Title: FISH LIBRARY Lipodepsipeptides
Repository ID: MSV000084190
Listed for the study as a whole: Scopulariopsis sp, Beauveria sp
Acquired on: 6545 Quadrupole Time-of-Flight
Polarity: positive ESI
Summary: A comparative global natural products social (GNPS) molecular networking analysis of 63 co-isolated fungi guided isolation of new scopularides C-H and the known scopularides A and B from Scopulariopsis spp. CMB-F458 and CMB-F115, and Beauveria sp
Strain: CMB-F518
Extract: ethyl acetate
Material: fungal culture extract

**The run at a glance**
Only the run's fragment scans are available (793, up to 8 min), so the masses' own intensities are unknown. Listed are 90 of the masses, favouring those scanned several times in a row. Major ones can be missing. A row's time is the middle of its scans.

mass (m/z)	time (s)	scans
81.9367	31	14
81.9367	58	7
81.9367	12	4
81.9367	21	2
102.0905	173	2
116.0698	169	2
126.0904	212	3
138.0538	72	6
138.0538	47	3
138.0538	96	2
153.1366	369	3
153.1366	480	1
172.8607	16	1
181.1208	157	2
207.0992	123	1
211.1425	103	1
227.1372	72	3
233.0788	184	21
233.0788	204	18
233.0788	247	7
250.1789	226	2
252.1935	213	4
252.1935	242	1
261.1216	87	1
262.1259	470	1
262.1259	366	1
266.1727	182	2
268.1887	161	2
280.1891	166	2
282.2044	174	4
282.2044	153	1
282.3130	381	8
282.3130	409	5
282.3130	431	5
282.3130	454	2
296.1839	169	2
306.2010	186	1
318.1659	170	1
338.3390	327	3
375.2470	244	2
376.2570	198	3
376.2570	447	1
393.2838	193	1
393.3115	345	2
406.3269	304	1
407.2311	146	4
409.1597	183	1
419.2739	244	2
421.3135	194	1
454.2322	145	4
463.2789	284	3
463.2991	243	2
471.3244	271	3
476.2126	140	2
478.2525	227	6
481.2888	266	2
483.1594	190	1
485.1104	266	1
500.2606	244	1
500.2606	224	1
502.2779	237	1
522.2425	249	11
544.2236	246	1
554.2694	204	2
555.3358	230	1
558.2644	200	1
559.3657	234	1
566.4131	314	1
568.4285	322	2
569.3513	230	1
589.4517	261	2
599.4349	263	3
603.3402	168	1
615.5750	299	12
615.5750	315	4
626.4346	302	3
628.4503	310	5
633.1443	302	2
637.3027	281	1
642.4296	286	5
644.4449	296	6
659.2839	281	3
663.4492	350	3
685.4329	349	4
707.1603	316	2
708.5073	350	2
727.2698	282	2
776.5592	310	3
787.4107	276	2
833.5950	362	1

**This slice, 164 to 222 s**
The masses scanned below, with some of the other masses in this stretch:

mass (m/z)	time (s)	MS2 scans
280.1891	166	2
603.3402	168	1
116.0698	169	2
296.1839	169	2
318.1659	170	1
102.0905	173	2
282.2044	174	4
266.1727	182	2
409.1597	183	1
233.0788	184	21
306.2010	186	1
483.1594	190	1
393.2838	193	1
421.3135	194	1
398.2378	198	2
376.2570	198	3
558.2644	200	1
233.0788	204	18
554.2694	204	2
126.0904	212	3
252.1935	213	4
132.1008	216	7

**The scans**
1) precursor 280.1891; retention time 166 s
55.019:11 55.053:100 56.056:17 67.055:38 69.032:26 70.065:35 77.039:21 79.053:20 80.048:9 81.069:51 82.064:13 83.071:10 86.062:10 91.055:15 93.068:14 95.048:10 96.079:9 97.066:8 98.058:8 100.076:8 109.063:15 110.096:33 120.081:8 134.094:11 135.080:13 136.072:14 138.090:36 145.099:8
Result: Best ion formula, uncertain: C16H26NO3+.
Peaks:
55.019 C3H3O+
55.053 C4H7+
67.055 C5H7+
69.032 C4H5O+
70.065 C4H8N+
77.039 C6H5+
79.053 C6H7+
80.048 C5H6N+
81.069 C6H9+
82.064 C5H8N+
91.055 C7H7+
95.048 C6H7O+
96.079 C6H10N+
97.066 C6H9O+
100.076 C5H10NO+
109.063 C7H9O+
110.096 C7H12N+
120.081 C8H10N+
135.080 C9H11O+
138.090 C8H12NO+
145.099 C11H13+

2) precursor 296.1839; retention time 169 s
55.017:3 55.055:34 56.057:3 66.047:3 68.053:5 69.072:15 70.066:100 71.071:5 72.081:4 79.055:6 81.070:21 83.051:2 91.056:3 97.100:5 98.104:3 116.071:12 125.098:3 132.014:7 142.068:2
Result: Likely formula C16H25NO4 ([M+H]+, ion C16H26NO4+). Class: Carboxylic acids and derivatives.
Peaks:
55.055 C4H7+
69.072 C5H9+
70.066 C4H8N+
79.055 C6H7+
81.070 C6H9+
97.100 C7H13+
116.071 C5H10NO2+

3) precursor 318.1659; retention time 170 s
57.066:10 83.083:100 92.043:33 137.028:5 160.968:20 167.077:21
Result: Appears at about the same time as scan 2, and together they fit one molecule, C16H25NO4, as [M+H]+ there and [M+Na]+ here. That would make the ion C16H25NNaO4+.

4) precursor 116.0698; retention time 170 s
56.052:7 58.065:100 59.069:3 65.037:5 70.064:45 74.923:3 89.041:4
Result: Likely Proline, O=C(O)C1CCCN1 (C5H9NO2, [M+H]+).
Peaks:
58.065 C3H8N+ (C2H2O2 lost)
70.064 C4H8N+ pyrrolinium (proline/pyrrolidine immonium)
Ranked candidates for C5H9NO2 [M+H]+:
Proline, O=C(O)C1CCCN1, p=0.77
C[N+]1(C)CC1C(=O)[O-] (in silico), p=0.04
not listed, p=0.19

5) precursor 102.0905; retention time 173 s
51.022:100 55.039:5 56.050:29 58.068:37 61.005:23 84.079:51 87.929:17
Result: Ion formula C5H12NO+; adduct and structure open.
Peaks:
51.022 C4H3+
56.050 C3H6N+ (C2H6O lost)
84.079 C5H10N+ (H2O lost)

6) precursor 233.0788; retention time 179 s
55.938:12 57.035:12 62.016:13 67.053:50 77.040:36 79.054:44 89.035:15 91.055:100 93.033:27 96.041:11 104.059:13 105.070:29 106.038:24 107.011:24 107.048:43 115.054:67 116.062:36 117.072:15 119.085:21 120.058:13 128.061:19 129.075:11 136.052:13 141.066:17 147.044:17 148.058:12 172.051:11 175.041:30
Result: Best ion formula, uncertain: C13H13O4+.
Peaks:
57.035 C3H5O+
67.053 C5H7+
77.040 C6H5+
79.054 C6H7+
91.055 C7H7+
93.033 C6H5O+
105.070 C8H9+
107.048 C7H7O+
115.054 C9H7+
119.085 C9H11+
147.044 C9H7O2+ (C4H6O2 lost)

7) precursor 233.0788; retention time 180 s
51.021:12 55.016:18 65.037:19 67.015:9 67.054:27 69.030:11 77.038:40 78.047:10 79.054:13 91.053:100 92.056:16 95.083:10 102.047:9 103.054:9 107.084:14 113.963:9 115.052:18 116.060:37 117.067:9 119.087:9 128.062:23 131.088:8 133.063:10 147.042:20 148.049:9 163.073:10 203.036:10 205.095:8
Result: Best ion formula, uncertain: C13H13O4+.
Peaks:
51.021 C4H3+
55.016 C3H3O+
65.037 C5H5+
67.054 C5H7+
77.038 C6H5+
79.054 C6H7+
91.053 C7H7+
103.054 C8H7+
115.052 C9H7+
119.087 C9H11+
133.063 C9H9O+
147.042 C9H7O2+ (C4H6O2 lost)

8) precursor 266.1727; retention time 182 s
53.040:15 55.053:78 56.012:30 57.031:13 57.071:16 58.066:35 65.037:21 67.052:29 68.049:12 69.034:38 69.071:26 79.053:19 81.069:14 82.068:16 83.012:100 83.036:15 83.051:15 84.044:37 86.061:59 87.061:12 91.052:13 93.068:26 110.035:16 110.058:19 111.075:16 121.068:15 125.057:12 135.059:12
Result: Best ion formula, uncertain: C15H24NO3+.
Peaks:
53.040 C4H5+
55.053 C4H7+
56.012 C2H2NO+
57.031 C3H5O+
57.071 C4H9+
58.066 C3H8N+
65.037 C5H5+
68.049 C4H6N+
69.034 C4H5O+
69.071 C5H9+
79.053 C6H7+
81.069 C6H9+
83.012 C4H3O2+
84.044 C4H6NO+
86.061 C4H8NO+
91.052 C7H7+
93.068 C7H9+
110.058 C6H8NO+

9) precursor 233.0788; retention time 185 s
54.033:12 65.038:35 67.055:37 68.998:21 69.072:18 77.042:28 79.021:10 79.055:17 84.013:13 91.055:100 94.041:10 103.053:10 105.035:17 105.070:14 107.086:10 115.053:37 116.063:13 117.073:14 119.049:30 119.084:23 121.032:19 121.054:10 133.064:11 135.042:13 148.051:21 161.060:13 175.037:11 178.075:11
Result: Likely formula C13H12O4 ([M+H]+, ion C13H13O4+).
Peaks:
65.038 C5H5+
67.055 C5H7+
68.998 C3HO2+
79.055 C6H7+
91.055 C7H7+
103.053 C8H7+
105.070 C8H9+
115.053 C9H7+
119.049 C8H7O+
119.084 C9H11+
133.064 C9H9O+
135.042 C8H7O2+ (C5H6O2 lost)
161.060 C10H9O2+ (C3H4O2 lost)
175.037 C10H7O3+ (C3H6O lost)

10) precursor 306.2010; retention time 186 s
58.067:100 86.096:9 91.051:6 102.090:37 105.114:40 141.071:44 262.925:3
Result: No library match. No confident formula. Low-mass fragments fit 105.114 C3H13N4+, 86.096 C5H12N+.

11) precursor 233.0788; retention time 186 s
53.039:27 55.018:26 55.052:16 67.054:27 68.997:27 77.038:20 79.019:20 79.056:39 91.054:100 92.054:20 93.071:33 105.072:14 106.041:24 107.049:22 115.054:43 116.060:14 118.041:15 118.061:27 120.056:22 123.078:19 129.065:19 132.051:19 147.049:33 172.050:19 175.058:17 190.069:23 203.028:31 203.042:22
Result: Best ion formula, uncertain: C13H13O4+.
Peaks:
53.039 C4H5+
55.018 C3H3O+
55.052 C4H7+
67.054 C5H7+
68.997 C3HO2+
77.038 C6H5+
79.019 C5H3O+
79.056 C6H7+
91.054 C7H7+
93.071 C7H9+
107.049 C7H7O+
115.054 C9H7+

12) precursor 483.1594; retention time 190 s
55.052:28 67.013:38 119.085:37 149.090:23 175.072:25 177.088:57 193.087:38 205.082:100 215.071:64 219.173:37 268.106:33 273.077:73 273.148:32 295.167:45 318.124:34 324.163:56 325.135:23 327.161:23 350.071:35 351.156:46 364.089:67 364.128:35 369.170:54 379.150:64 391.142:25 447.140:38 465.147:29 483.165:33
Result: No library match. No confident formula. Mass differences fit H2O to 465.147, 2 H2O to 447.140. Low-mass fragments fit 149.090 C5H13N2O3+, 55.052 C4H7+.

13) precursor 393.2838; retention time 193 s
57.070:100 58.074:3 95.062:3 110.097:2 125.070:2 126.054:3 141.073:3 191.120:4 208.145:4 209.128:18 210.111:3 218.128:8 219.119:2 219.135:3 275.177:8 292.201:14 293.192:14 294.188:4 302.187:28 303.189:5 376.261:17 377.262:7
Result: Likely CC(C)(C)C(=O)Nc1cc(NC(=O)C(C)(C)C)cc(NC(=O)C(C)(C)C)c1 (C21H33N3O3, [M+NH4]+).
Peaks:
57.070 C4H9+ from *C(C)(C)C
208.145 C11H18N3O+
209.128 C11H17N2O2+
218.128 C12H16N3O+
275.177 C16H23N2O2+ from *c1cc(NC(=O)C(C)(C)C)cc(NC(=O)C(C)(C)C)c1
292.201 C16H26N3O2+ from *Nc1cc(NC(=O)C(C)(C)C)cc(NC(=O)C(C)(C)C)c1
376.261 C21H34N3O3+ (NH3 lost)
Ranked candidates for C21H33N3O3 [M+NH4]+:
CC(C)(C)C(=O)Nc1cc(NC(=O)C(C)(C)C)cc(NC(=O)C(C)(C)C)c1, p=0.70
CC(C)(C)C(=O)Nc1cccc(NC(=O)C(C)(C)C)c1NC(=O)C(C)(C)C, p=0.04
not listed, p=0.26

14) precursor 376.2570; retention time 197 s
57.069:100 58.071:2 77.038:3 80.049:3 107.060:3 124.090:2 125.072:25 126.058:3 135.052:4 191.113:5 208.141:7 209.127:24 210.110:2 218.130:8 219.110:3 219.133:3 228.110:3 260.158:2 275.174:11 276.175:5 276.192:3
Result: Elutes with scan 13, and together they fit one molecule, C21H33N3O3, as [M+NH4]+ there and [M+H]+ here. [M+H]+ of C21H33N3O3; best candidate, uncertain: CC(C)(C)C(=O)Nc1cc(NC(=O)C(C)(C)C)cc(NC(=O)C(C)(C)C)c1. Class: Benzene and substituted derivatives.
Peaks:
57.069 C4H9+
125.072 C6H9N2O+
209.127 C11H17N2O2+
275.174 C16H23N2O2+
276.175 C20H22N+
Ranked candidates for C21H33N3O3 [M+H]+:
CC(C)(C)C(=O)Nc1cc(NC(=O)C(C)(C)C)cc(NC(=O)C(C)(C)C)c1, p=0.68
not listed, p=0.32

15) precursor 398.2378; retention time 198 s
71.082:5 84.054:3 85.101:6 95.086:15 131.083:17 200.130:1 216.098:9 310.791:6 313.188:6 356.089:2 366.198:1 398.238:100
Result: Likely CC(C)(C)C(=O)Nc1cc(NC(=O)C(C)(C)C)cc(NC(=O)C(C)(C)C)c1 (C21H33N3O3, [M+Na]+). Another ion of the same compound would help confirm this.
Peaks:
85.101 C6H13+
95.086 C7H11+
216.098 C11H15NNaO2+
398.238 C21H33N3NaO3+ (precursor)

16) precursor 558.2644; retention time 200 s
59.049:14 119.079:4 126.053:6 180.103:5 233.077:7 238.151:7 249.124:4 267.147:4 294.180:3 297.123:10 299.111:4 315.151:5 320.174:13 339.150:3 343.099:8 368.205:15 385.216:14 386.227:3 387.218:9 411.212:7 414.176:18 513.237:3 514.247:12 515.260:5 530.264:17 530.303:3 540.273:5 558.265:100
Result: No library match. No confident formula. Mass differences fit HNCO to 515.260. Low-mass fragments fit 119.079 C4H11N2O2+, 59.049 C3H7O+.

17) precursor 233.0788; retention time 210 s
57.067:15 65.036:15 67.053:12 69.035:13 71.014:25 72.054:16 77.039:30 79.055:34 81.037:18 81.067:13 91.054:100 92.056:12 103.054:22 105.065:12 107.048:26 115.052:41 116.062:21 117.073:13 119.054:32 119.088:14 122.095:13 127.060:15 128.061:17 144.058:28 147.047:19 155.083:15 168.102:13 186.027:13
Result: Best ion formula, uncertain: C13H13O4+.
Peaks:
67.053 C5H7+
69.035 C4H5O+
71.014 C3H3O2+
77.039 C6H5+
79.055 C6H7+
91.054 C7H7+
103.054 C8H7+
107.048 C7H7O+

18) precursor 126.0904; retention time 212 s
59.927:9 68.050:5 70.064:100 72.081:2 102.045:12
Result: Likely formula C7H11NO ([M+H]+, ion C7H12NO+).
Peaks:
68.050 C4H6N+ (C3H6O lost)
70.064 C4H8N+ (C3H4O lost)
Ranked candidates for C7H11NO [M+H]+:
2-Ethyl-4,5-dimethyloxazole, CCc1nc(C)c(C)o1, p=0.38
2-pyrrolidin-2-ylprop-2-enal, C=C(C=O)C1CCCN1, p=0.03
CCCc1nc(C)co1, p=0.03
not listed, p=0.56

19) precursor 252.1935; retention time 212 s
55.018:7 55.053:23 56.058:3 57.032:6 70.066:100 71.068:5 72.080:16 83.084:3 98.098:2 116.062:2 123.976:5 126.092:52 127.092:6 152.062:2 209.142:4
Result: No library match. Formula candidates: C15H26NO2+, score 0.72. If right, neutral C15H25NO2, [M+H]+. Assuming C15H26NO2+: fragment formulas: 126.092 C7H12NO+, 72.080 C4H10N+, 70.066 C4H8N+, 57.032 C3H5O+, 55.053 C4H7+, 55.018 C3H3O+.

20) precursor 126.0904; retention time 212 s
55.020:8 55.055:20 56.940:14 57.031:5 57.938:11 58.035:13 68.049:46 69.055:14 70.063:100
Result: Likely formula C7H11NO ([M+H]+, ion C7H12NO+). This scan alone may not settle the call.
Peaks:
55.055 C4H7+ (C3H5NO lost)
68.049 C4H6N+ (C3H6O lost)
70.063 C4H8N+ (C3H4O lost)
Ranked candidates for C7H11NO [M+H]+:
2-Ethyl-4,5-dimethyloxazole, CCc1nc(C)c(C)o1, p=0.34
2-pyrrolidin-2-ylprop-2-enal, C=C(C=O)C1CCCN1, p=0.03
CCCc1nc(C)co1, p=0.03
not listed, p=0.60

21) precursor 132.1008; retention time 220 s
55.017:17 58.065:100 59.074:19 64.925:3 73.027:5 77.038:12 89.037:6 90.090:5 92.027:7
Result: Likely formula C6H13NO2 ([M+H]+, ion C6H14NO2+).
Peaks:
55.017 C3H3O+
58.065 C3H8N+ (C3H6O2 lost)
73.027 C3H5O2+ (C3H9N lost)
90.090 C4H12NO+ (C2H2O lost)
Ranked candidates:
Alanine betaine, CC(C(=O)[O-])[N+](C)(C)C as [M+H]+, p=0.32
(2-methoxy-2-oxoethyl)-trimethylazanium, COC(=O)C[N+](C)(C)C as [M]+, p=0.07
Beta-alanine betaine, C[N+](C)(C)CCC(=O)[O-] as [M+H]+, p=0.04
(3-hydroxy-2-oxopropyl)-trimethylazanium, C[N+](C)(C)CC(=O)CO as [M]+, p=0.04
not listed, p=0.53

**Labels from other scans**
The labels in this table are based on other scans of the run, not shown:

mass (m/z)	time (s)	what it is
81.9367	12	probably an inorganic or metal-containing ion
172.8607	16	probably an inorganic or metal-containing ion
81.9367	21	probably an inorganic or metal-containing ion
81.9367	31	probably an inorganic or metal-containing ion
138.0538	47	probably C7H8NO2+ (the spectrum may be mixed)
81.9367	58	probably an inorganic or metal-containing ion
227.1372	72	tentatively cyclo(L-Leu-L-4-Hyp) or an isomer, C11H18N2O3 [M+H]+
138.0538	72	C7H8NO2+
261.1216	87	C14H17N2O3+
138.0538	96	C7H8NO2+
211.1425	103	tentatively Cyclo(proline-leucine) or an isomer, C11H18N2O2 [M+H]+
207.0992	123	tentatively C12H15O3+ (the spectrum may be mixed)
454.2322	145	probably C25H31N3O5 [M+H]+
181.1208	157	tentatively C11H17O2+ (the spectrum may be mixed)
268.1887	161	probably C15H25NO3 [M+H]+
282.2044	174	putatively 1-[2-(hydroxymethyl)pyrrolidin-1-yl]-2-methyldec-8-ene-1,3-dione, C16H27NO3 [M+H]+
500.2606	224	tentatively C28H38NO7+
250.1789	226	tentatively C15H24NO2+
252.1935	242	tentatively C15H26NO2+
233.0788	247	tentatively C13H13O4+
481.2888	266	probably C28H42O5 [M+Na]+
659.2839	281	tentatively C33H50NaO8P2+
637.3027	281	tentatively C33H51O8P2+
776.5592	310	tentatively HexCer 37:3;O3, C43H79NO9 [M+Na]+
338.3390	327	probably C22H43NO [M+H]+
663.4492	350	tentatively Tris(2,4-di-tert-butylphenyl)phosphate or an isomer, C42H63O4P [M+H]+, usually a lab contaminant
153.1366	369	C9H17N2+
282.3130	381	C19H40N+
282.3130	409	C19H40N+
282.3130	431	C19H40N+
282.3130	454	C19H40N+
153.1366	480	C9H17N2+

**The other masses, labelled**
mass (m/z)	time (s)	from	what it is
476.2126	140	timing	probably [M+Na]+ of the molecule that gives 454.2322 (C25H31N3O5)
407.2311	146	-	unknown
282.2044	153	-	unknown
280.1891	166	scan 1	tentatively C16H26NO3+
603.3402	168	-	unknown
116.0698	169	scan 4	likely Proline, C5H9NO2 [M+H]+
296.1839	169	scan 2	probably C16H25NO4 [M+H]+
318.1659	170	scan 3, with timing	probably [M+Na]+ of the molecule that gives 296.1839 (C16H25NO4)
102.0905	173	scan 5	C5H12NO+
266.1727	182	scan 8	tentatively C15H24NO3+
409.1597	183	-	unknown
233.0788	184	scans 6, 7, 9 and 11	probably C13H12O4 [M+H]+
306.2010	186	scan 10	unknown
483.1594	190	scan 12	unknown
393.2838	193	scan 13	likely CC(C)(C)C(=O)Nc1cc(NC(=O)C(C)(C)C)cc(NC(=O)C(C)(C)C)c1, C21H33N3O3 [M+NH4]+, usually a lab contaminant
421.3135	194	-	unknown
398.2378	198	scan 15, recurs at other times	likely CC(C)(C)C(=O)Nc1cc(NC(=O)C(C)(C)C)cc(NC(=O)C(C)(C)C)c1, C21H33N3O3 [M+Na]+, usually a lab contaminant (perhaps background, or a peak's tail)
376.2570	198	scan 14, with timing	probably [M+H]+ of the molecule that gives 393.2838 (C21H33N3O3), usually a lab contaminant
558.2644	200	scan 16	unknown
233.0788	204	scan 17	tentatively C13H13O4+
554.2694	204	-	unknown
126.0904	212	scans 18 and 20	probably C7H11NO [M+H]+
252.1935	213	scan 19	unknown
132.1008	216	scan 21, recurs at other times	probably C6H13NO2 [M+H]+ (perhaps background, or a peak's tail)
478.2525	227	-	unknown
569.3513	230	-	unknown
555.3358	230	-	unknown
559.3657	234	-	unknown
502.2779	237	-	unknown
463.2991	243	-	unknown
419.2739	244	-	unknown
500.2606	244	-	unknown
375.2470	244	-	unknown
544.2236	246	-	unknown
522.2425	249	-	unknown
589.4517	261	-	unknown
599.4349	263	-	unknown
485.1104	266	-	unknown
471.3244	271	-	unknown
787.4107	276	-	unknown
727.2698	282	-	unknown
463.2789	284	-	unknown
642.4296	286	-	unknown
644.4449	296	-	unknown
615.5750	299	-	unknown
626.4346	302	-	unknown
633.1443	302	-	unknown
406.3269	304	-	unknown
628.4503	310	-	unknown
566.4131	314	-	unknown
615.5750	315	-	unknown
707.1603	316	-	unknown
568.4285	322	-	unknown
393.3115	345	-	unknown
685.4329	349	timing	probably [M+Na]+ of the molecule that gives 663.4492 (tentatively Tris(2,4-di-tert-butylphenyl)phosphate or an isomer), usually a lab contaminant
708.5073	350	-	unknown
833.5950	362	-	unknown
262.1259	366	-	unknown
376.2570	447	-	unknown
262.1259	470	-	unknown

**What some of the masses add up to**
- At 145 s, 2 masses probably come from one molecule, C25H31N3O5: 454.2322 [M+H]+ and 476.2126 [M+Na]+.
- At 169 s, 2 masses probably come from one molecule, C16H25NO4: 296.1839 [M+H]+ and 318.1659 [M+Na]+.
- At 193 s, 2 masses probably come from one molecule, likely CC(C)(C)C(=O)Nc1cc(NC(=O)C(C)(C)C)cc(NC(=O)C(C)(C)C)c1 (C21H33N3O3), usually a lab contaminant: 393.2838 [M+NH4]+ and 376.2570 [M+H]+.
- At 350 s, 2 masses probably come from one molecule, tentatively Tris(2,4-di-tert-butylphenyl)phosphate or an isomer (C42H63O4P), usually a lab contaminant: 663.4492 [M+H]+ and 685.4329 [M+Na]+.